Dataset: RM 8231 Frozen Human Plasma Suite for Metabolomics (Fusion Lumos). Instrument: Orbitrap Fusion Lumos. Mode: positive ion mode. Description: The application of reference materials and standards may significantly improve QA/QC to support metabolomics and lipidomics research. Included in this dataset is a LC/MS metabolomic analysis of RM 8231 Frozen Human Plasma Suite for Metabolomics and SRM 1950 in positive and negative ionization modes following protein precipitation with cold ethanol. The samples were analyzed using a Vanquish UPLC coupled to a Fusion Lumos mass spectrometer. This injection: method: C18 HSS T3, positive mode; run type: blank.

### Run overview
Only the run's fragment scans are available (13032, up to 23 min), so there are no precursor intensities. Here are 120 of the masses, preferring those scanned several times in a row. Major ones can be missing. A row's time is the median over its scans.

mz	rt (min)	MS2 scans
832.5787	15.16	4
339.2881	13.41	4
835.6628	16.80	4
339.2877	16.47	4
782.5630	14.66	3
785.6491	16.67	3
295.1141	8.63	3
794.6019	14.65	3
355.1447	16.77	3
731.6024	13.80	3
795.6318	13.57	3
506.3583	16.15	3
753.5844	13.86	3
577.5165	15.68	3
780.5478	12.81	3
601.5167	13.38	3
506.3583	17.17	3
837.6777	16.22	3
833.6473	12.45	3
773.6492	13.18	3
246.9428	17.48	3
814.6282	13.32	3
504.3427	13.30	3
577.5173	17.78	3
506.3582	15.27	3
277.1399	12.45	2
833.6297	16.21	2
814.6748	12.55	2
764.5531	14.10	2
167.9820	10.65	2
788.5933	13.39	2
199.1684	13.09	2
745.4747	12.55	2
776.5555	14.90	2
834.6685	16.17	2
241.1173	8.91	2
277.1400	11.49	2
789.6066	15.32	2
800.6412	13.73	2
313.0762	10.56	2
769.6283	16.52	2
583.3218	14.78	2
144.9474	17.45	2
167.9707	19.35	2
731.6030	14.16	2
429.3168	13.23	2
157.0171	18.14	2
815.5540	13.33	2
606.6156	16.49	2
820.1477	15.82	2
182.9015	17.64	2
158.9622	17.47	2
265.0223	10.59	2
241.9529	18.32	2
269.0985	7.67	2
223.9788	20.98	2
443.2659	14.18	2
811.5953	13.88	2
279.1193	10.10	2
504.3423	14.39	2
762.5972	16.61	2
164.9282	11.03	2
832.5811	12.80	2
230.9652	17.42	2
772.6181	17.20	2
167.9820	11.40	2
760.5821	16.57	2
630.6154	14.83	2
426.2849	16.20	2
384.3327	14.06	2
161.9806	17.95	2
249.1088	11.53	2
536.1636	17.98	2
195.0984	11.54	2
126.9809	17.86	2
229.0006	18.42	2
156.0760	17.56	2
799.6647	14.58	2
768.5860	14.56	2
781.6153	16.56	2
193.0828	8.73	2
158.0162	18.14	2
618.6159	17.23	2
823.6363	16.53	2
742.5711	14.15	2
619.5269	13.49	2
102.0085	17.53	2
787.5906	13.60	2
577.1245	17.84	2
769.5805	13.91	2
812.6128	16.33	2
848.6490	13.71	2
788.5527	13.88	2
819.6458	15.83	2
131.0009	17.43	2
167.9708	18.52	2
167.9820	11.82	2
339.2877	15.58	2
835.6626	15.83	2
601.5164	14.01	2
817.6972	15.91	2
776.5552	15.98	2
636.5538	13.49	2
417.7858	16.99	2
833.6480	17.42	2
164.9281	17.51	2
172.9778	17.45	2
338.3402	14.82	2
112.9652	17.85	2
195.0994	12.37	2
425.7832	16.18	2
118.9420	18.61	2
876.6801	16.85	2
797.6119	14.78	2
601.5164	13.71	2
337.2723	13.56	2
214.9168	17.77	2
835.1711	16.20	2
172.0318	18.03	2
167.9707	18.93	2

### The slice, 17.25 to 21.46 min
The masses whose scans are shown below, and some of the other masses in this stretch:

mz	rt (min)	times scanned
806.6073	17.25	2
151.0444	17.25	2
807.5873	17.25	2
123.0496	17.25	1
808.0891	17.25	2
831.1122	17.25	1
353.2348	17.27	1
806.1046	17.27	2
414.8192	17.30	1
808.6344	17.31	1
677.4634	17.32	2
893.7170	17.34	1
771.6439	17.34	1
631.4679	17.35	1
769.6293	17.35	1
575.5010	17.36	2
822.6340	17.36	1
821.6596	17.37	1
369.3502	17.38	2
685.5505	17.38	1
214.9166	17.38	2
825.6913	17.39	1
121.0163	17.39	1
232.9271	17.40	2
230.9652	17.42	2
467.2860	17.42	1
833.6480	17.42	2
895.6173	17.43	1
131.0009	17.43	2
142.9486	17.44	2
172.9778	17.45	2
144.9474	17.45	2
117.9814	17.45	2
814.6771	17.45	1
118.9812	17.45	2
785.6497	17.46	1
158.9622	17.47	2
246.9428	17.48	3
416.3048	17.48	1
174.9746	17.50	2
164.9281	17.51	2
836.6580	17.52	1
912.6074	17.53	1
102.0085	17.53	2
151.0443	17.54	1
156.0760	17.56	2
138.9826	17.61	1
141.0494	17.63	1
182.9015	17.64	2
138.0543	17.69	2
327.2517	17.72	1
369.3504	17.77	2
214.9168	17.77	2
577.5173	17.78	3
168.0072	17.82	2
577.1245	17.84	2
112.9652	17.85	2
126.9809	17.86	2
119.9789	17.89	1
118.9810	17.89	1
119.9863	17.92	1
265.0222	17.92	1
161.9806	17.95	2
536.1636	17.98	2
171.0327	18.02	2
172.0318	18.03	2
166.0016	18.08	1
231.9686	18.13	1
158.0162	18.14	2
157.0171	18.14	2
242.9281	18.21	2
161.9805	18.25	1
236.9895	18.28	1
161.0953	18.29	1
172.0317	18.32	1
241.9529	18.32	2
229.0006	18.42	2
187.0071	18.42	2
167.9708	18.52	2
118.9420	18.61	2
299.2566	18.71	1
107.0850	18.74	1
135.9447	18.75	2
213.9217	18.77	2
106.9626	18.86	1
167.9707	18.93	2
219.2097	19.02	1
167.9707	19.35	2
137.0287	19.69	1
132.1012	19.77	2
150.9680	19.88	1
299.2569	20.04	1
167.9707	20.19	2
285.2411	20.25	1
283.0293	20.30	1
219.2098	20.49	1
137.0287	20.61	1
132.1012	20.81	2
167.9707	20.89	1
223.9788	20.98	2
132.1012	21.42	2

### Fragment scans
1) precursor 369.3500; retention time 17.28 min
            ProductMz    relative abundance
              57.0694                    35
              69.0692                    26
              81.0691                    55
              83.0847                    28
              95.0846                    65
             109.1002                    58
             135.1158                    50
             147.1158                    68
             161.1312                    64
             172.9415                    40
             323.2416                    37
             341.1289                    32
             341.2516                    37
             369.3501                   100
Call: The ion is C27H45+. (p = 1.00)

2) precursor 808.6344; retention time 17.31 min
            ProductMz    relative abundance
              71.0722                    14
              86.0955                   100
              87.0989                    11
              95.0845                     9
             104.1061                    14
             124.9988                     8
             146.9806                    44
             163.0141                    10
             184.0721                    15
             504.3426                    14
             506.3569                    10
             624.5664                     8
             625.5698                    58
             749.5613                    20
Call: Probably SM 40:2;O2, C45H89N2O6P, as [M+Na]+. The selected precursor is its M+1 isotope peak. (p = 0.87)

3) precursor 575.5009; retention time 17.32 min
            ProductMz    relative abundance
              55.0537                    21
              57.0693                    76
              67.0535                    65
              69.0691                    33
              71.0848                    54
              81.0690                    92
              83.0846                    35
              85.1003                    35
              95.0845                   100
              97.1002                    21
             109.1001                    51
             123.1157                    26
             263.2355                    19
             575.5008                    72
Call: Fragment formulas: 95.0845 C7H11+, 81.0690 C6H9+, 57.0693 C4H9+. C37H67O4+; most likely C37H68O5 as [M+H-H2O]+. No structure assigned. (p = 0.95) Class: Glycerolipids.

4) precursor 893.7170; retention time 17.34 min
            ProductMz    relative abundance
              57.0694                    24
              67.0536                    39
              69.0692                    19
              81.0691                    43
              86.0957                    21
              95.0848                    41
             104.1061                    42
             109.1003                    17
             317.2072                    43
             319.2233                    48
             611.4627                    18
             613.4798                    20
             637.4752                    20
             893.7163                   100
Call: Low-mass fragments fit 104.1061 C5H14NO+, 95.0848 C7H11+, 81.0691 C6H9+, 67.0536 C5H7+, 57.0694 C4H9+. Possible markers: 104.1061 (choline).

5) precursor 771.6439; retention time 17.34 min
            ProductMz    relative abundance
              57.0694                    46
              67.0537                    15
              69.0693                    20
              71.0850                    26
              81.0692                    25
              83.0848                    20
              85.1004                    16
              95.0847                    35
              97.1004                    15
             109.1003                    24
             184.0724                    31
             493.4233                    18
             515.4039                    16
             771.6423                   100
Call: Low-mass fragments fit 109.1003 C8H13+, 95.0847 C7H11+, 81.0692 C6H9+, 71.0850 C5H11+, 57.0694 C4H9+.

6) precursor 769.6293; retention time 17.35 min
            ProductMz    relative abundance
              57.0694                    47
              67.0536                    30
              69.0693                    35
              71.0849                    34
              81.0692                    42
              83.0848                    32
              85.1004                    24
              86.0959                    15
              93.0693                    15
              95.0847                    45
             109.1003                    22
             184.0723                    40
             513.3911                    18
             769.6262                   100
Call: Low-mass fragments fit 95.0847 C7H11+, 81.0692 C6H9+, 71.0849 C5H11+, 69.0693 C5H9+, 57.0694 C4H9+.

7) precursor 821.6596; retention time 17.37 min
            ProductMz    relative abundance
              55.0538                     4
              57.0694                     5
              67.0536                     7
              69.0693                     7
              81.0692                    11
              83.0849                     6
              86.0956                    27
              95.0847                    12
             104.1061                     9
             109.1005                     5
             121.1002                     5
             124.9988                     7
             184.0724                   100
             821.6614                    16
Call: Low-mass fragments fit 104.1061 C5H14NO+, 95.0847 C7H11+, 86.0956 C5H12N+, 81.0692 C6H9+, 67.0536 C5H7+.

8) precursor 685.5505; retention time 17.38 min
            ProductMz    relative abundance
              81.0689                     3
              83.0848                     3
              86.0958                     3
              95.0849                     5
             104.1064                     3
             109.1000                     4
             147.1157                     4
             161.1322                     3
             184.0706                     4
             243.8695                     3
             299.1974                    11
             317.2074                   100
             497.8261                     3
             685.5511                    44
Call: Assigned product ions: 299.1974 C20H27O2+, 109.1000 C8H13+, 95.0849 C7H11+. C45H74NaO3+; most likely C45H74O3 as [M+Na]+. No structure assigned. (p = 0.77) Class: Steroids and steroid derivatives.

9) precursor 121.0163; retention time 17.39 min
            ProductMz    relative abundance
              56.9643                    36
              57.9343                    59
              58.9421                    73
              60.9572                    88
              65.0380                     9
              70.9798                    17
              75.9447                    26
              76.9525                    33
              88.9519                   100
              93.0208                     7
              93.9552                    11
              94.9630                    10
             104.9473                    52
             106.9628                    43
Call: Likely inorganic or metal-containing ion. (p = 0.80)

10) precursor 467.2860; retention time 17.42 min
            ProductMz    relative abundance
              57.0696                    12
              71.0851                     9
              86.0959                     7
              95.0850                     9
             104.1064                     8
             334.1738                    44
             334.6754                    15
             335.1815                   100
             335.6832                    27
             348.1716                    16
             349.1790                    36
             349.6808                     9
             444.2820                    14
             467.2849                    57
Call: Low-mass fragments fit 104.1064 C5H14NO+, 95.0850 C7H11+, 86.0959 C5H12N+, 71.0851 C5H11+, 57.0696 C4H9+.

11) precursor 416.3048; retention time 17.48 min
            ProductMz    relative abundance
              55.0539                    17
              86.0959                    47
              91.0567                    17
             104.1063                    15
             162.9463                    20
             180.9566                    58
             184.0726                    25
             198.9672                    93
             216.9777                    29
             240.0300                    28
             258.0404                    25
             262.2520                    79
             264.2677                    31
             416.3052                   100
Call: Low-mass fragments fit 104.1063 C5H14NO+, 86.0959 C5H12N+, 55.0539 C4H7+. Possible markers: 104.1063 (choline).

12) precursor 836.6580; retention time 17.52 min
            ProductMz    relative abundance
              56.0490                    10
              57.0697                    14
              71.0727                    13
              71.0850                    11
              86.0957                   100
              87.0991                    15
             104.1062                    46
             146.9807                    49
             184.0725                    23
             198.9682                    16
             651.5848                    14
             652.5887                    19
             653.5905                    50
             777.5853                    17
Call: Low-mass fragments fit 104.1062 C5H14NO+, 86.0957 C5H12N+, 71.0850 C5H11+, 57.0697 C4H9+, 56.0490 C3H6N+. Possible markers: 104.1062 (choline).

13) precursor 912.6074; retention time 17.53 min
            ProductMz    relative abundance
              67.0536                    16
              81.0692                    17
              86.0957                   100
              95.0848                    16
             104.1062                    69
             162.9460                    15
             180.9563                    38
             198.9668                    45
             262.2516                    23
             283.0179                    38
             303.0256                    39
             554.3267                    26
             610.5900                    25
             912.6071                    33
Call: Low-mass fragments fit 104.1062 C5H14NO+, 95.0848 C7H11+, 86.0957 C5H12N+, 81.0692 C6H9+, 67.0536 C5H7+. Possible markers: 104.1062 (choline), 86.0957 (leucine or isoleucine immonium).

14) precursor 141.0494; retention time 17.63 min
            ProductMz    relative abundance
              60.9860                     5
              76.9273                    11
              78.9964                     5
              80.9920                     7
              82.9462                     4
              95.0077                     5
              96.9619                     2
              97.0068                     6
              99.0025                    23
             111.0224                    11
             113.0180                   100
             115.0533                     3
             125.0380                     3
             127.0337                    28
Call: Neutral losses: C2H4 to 113.0180, C3H6 to 99.0025.

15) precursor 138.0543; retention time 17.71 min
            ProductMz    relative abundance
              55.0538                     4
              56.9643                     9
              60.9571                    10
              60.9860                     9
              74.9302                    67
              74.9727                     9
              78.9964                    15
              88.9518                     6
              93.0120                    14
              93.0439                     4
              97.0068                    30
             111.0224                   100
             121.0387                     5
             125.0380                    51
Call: Ion formula probably C7H8NO2+. Some main peaks are unassigned, so the spectrum may be mixed.

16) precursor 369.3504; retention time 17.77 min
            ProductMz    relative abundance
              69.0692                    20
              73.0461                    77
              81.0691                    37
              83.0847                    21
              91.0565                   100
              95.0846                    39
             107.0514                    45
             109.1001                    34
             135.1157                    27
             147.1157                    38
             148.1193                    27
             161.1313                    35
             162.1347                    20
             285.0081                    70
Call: The ion is C27H45+. A better scan would help confirm this. Some main peaks are unassigned, so the spectrum may be mixed.

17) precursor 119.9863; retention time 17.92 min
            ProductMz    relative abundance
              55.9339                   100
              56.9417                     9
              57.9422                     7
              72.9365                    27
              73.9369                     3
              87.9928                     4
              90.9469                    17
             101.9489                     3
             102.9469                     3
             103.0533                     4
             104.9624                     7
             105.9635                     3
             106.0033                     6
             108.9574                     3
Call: Likely inorganic or metal-containing ion. (p = 0.80)

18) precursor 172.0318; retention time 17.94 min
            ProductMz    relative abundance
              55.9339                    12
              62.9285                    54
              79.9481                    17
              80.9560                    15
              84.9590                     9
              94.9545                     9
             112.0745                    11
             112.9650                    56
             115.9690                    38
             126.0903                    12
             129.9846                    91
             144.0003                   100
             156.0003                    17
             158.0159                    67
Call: Probably not a sample metabolite as such: calcium adduct ion, CaC7H13Cl+. (p = 0.52)

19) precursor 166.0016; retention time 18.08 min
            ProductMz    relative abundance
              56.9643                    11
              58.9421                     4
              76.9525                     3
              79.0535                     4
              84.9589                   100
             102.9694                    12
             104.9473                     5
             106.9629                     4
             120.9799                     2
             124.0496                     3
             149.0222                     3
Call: Likely inorganic or metal-containing ion. (p = 0.80)

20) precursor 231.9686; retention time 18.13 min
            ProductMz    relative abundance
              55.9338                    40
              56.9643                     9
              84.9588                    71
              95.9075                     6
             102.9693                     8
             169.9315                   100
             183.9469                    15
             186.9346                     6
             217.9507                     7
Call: Likely inorganic or metal-containing ion. (p = 0.65)

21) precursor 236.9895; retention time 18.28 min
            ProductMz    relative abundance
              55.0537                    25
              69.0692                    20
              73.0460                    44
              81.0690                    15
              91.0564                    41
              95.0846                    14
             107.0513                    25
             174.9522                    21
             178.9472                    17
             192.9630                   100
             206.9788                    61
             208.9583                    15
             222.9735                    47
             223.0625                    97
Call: Neutral losses: C2H4 to 208.9583, CH2O to 206.9788.

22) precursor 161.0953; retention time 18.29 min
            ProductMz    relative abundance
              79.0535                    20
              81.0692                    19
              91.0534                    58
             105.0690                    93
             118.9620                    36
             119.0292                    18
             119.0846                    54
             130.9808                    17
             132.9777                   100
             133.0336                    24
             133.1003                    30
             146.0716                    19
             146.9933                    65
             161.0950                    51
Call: Neutral losses: CO to 133.1003, C2H2O to 119.0846. Assigned ions: 133.1003 C10H13+, 119.0846 C9H11+, 105.0690 C8H9+, 91.0534 C7H7+, 81.0692 C6H9+, 79.0535 C6H7+. The ion is C11H13O+.

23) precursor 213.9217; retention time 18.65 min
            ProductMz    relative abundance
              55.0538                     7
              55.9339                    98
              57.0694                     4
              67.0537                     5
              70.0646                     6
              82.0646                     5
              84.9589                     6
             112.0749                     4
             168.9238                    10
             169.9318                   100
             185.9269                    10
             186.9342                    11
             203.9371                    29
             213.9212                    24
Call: Likely inorganic or metal-containing ion. (p = 0.80)

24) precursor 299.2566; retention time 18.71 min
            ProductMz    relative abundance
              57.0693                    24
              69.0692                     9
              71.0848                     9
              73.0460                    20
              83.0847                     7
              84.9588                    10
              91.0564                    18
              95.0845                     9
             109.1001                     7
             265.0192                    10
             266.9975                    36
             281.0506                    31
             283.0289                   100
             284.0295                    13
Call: Ion formula probably C18H35O3+. Another ion of the same compound would help confirm this.

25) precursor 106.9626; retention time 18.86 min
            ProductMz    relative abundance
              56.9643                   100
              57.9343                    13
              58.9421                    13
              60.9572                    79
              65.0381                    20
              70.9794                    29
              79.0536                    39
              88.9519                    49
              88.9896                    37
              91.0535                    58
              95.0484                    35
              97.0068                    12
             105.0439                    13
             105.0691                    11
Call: Neutral losses: H2O to 88.9519, CH2O2 to 60.9572.

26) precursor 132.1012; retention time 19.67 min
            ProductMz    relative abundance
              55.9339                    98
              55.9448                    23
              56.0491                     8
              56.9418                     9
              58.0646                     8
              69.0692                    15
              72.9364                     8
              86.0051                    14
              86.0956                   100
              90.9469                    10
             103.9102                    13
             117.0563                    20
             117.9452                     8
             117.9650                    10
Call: Neutral losses: CH2O2 to 86.0956. C6H14NO2+; most likely C6H13NO2 as [M+H]+. No structure assigned. Some main peaks are unassigned, so the spectrum may be mixed.

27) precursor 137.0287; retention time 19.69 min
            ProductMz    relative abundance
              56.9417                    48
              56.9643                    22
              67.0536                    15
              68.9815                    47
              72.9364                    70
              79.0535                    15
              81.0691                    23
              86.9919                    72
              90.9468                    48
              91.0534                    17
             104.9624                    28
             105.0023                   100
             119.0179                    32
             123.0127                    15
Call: Neutral losses: H2O to 119.0179, CH4O to 105.0023. Low-mass fragments fit 91.0534 C7H7+. Possible markers: 91.0534 (benzyl or tropylium).

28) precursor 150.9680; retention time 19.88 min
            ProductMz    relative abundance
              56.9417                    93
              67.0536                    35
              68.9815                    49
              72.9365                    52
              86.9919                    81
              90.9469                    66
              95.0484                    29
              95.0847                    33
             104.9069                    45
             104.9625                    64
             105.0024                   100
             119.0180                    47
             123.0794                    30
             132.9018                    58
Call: Probably not a sample metabolite as such: iron adduct ion, FeC2H7O4+. (p = 0.97)

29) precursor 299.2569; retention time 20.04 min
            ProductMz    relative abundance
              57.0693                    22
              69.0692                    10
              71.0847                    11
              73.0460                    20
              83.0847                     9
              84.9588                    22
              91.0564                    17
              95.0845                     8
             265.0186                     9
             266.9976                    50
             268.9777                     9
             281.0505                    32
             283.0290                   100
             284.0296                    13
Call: Ion formula probably C18H35O3+. Another ion of the same compound would help confirm this.

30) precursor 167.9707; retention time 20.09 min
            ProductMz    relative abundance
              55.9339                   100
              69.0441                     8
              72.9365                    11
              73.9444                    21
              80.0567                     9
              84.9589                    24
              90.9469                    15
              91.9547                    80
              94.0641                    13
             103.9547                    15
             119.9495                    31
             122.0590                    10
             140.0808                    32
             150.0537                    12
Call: Likely inorganic or metal-containing ion. (p = 0.80)

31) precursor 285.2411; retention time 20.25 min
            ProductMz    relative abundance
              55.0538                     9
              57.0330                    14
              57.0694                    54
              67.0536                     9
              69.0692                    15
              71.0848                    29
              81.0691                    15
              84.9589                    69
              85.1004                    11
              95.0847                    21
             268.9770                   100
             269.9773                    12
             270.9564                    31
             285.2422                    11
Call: The ion is C17H33O3+.

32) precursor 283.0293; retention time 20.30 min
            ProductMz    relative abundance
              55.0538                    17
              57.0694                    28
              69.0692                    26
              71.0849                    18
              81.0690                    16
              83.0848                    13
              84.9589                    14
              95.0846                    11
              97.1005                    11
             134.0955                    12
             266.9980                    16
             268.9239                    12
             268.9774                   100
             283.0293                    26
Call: Low-mass fragments fit 81.0690 C6H9+, 71.0849 C5H11+, 69.0692 C5H9+, 57.0694 C4H9+, 55.0538 C4H7+.

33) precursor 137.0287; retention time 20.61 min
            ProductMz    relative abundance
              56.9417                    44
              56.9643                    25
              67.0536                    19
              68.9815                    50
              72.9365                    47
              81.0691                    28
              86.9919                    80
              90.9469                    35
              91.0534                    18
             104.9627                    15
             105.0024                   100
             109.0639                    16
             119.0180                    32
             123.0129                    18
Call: Neutral losses: H2O to 119.0180, CH4O to 105.0024. Low-mass fragments fit 91.0534 C7H7+. Possible markers: 91.0534 (benzyl or tropylium).

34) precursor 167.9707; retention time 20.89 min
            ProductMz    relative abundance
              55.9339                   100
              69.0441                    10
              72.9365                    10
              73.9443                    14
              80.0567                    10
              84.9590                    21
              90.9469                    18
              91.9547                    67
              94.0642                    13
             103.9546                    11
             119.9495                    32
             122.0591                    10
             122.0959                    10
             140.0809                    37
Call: Likely inorganic or metal-containing ion. (p = 0.80)

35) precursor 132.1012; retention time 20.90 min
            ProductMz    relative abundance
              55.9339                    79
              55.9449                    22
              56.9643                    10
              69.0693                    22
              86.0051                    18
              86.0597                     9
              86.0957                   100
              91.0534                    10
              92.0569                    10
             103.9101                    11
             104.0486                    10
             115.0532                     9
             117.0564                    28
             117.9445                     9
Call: Neutral losses: CH2O2 to 86.0957. C6H14NO2+; most likely C6H13NO2 as [M+H]+. No structure assigned. Some main peaks are unassigned, so the spectrum may be mixed.

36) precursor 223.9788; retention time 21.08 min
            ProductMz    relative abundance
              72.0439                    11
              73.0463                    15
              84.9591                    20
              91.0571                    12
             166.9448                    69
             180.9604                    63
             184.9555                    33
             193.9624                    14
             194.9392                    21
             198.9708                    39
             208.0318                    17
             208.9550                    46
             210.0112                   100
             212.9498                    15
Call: Likely inorganic or metal-containing ion. (p = 0.80)

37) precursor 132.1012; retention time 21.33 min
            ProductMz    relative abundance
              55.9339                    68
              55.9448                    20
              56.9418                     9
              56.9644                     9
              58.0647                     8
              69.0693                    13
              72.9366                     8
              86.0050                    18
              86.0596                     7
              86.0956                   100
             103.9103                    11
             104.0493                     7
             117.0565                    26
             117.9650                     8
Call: Neutral losses: CH2O2 to 86.0956. Fragments: 86.0956 C5H12N+, 86.0596 C4H8NO+, 69.0693 C5H9+, 58.0647 C3H8N+. C6H14NO2+; most likely C6H13NO2 as [M+H]+. No structure assigned.

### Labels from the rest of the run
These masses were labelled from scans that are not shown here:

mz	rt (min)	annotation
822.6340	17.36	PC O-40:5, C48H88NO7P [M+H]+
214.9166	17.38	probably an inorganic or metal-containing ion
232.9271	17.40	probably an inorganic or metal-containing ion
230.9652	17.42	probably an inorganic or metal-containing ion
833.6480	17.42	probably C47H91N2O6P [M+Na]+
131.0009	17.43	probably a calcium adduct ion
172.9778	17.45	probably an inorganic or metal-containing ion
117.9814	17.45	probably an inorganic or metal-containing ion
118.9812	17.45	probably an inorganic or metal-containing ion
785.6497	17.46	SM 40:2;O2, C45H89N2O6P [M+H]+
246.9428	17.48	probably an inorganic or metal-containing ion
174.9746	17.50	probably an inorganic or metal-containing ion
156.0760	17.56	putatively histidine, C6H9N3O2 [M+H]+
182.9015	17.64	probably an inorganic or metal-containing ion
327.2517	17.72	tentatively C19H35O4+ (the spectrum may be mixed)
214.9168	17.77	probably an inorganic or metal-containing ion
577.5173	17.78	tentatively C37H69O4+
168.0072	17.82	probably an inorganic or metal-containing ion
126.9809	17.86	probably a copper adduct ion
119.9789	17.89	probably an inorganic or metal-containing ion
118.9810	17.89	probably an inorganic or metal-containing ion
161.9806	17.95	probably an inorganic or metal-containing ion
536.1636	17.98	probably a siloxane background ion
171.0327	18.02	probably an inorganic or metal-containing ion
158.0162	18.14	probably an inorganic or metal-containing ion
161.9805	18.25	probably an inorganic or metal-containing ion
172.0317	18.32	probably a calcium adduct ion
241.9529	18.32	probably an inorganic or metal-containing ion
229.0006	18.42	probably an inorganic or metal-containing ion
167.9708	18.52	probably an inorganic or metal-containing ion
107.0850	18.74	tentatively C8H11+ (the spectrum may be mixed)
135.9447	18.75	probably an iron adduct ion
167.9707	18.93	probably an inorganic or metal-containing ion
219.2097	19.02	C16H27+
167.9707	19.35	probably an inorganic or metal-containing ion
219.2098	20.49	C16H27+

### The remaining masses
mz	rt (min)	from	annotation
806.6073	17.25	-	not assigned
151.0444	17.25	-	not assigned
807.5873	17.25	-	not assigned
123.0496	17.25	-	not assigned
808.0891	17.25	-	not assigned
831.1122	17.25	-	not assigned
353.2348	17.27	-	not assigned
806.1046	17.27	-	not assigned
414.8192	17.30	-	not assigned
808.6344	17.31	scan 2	perhaps an isotope peak of C45H89N2NaO6P+
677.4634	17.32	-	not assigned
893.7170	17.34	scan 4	not assigned
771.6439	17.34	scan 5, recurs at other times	not assigned (perhaps background, or a peak's tail)
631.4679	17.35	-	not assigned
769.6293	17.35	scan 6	not assigned
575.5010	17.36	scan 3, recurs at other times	probably C37H68O5 [M+H-H2O]+ (perhaps background, or a peak's tail)
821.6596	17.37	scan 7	not assigned
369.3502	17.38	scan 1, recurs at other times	C27H45+ (perhaps background, or a peak's tail)
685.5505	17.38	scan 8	probably C45H74O3 [M+Na]+
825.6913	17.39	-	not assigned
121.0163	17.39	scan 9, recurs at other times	probably an inorganic or metal-containing ion (perhaps background, or a peak's tail)
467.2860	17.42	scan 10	not assigned
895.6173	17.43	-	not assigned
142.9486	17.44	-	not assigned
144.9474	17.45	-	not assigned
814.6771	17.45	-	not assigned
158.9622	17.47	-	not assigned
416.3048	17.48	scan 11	not assigned
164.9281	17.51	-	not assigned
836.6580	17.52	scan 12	not assigned
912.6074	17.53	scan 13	not assigned
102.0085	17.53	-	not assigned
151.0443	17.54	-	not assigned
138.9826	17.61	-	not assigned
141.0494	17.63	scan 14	not assigned
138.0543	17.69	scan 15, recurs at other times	tentatively C7H8NO2+ (the spectrum may be mixed) (perhaps background, or a peak's tail)
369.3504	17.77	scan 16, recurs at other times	probably C27H45+ (the spectrum may be mixed) (perhaps background, or a peak's tail)
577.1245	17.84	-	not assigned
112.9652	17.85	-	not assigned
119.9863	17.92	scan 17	probably an inorganic or metal-containing ion
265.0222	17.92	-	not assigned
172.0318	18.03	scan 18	probably a calcium adduct ion
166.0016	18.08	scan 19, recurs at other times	probably an inorganic or metal-containing ion (perhaps background, or a peak's tail)
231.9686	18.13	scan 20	probably an inorganic or metal-containing ion
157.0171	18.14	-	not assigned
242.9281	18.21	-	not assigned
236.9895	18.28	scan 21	not assigned
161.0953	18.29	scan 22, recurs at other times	probably C11H13O+ (perhaps background, or a peak's tail)
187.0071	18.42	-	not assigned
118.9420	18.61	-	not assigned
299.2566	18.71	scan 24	tentatively C18H35O3+
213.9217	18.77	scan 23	probably an inorganic or metal-containing ion
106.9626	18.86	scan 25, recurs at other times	not assigned (perhaps background, or a peak's tail)
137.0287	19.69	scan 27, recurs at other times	not assigned (perhaps background, or a peak's tail)
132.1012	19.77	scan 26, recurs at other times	probably C6H13NO2 [M+H]+ (the spectrum may be mixed) (perhaps background, or a peak's tail)
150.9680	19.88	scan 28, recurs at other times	probably an iron adduct ion (perhaps background, or a peak's tail)
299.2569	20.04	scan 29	tentatively C18H35O3+
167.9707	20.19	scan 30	probably an inorganic or metal-containing ion
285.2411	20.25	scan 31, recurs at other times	probably C17H33O3+ (perhaps background, or a peak's tail)
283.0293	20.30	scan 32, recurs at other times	not assigned (perhaps background, or a peak's tail)
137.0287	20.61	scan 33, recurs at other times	not assigned (perhaps background, or a peak's tail)
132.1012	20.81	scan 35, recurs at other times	probably C6H13NO2 [M+H]+ (the spectrum may be mixed) (perhaps background, or a peak's tail)
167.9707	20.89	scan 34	probably an inorganic or metal-containing ion
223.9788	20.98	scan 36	probably an inorganic or metal-containing ion
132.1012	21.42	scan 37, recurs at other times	probably C6H13NO2 [M+H]+ (perhaps background, or a peak's tail)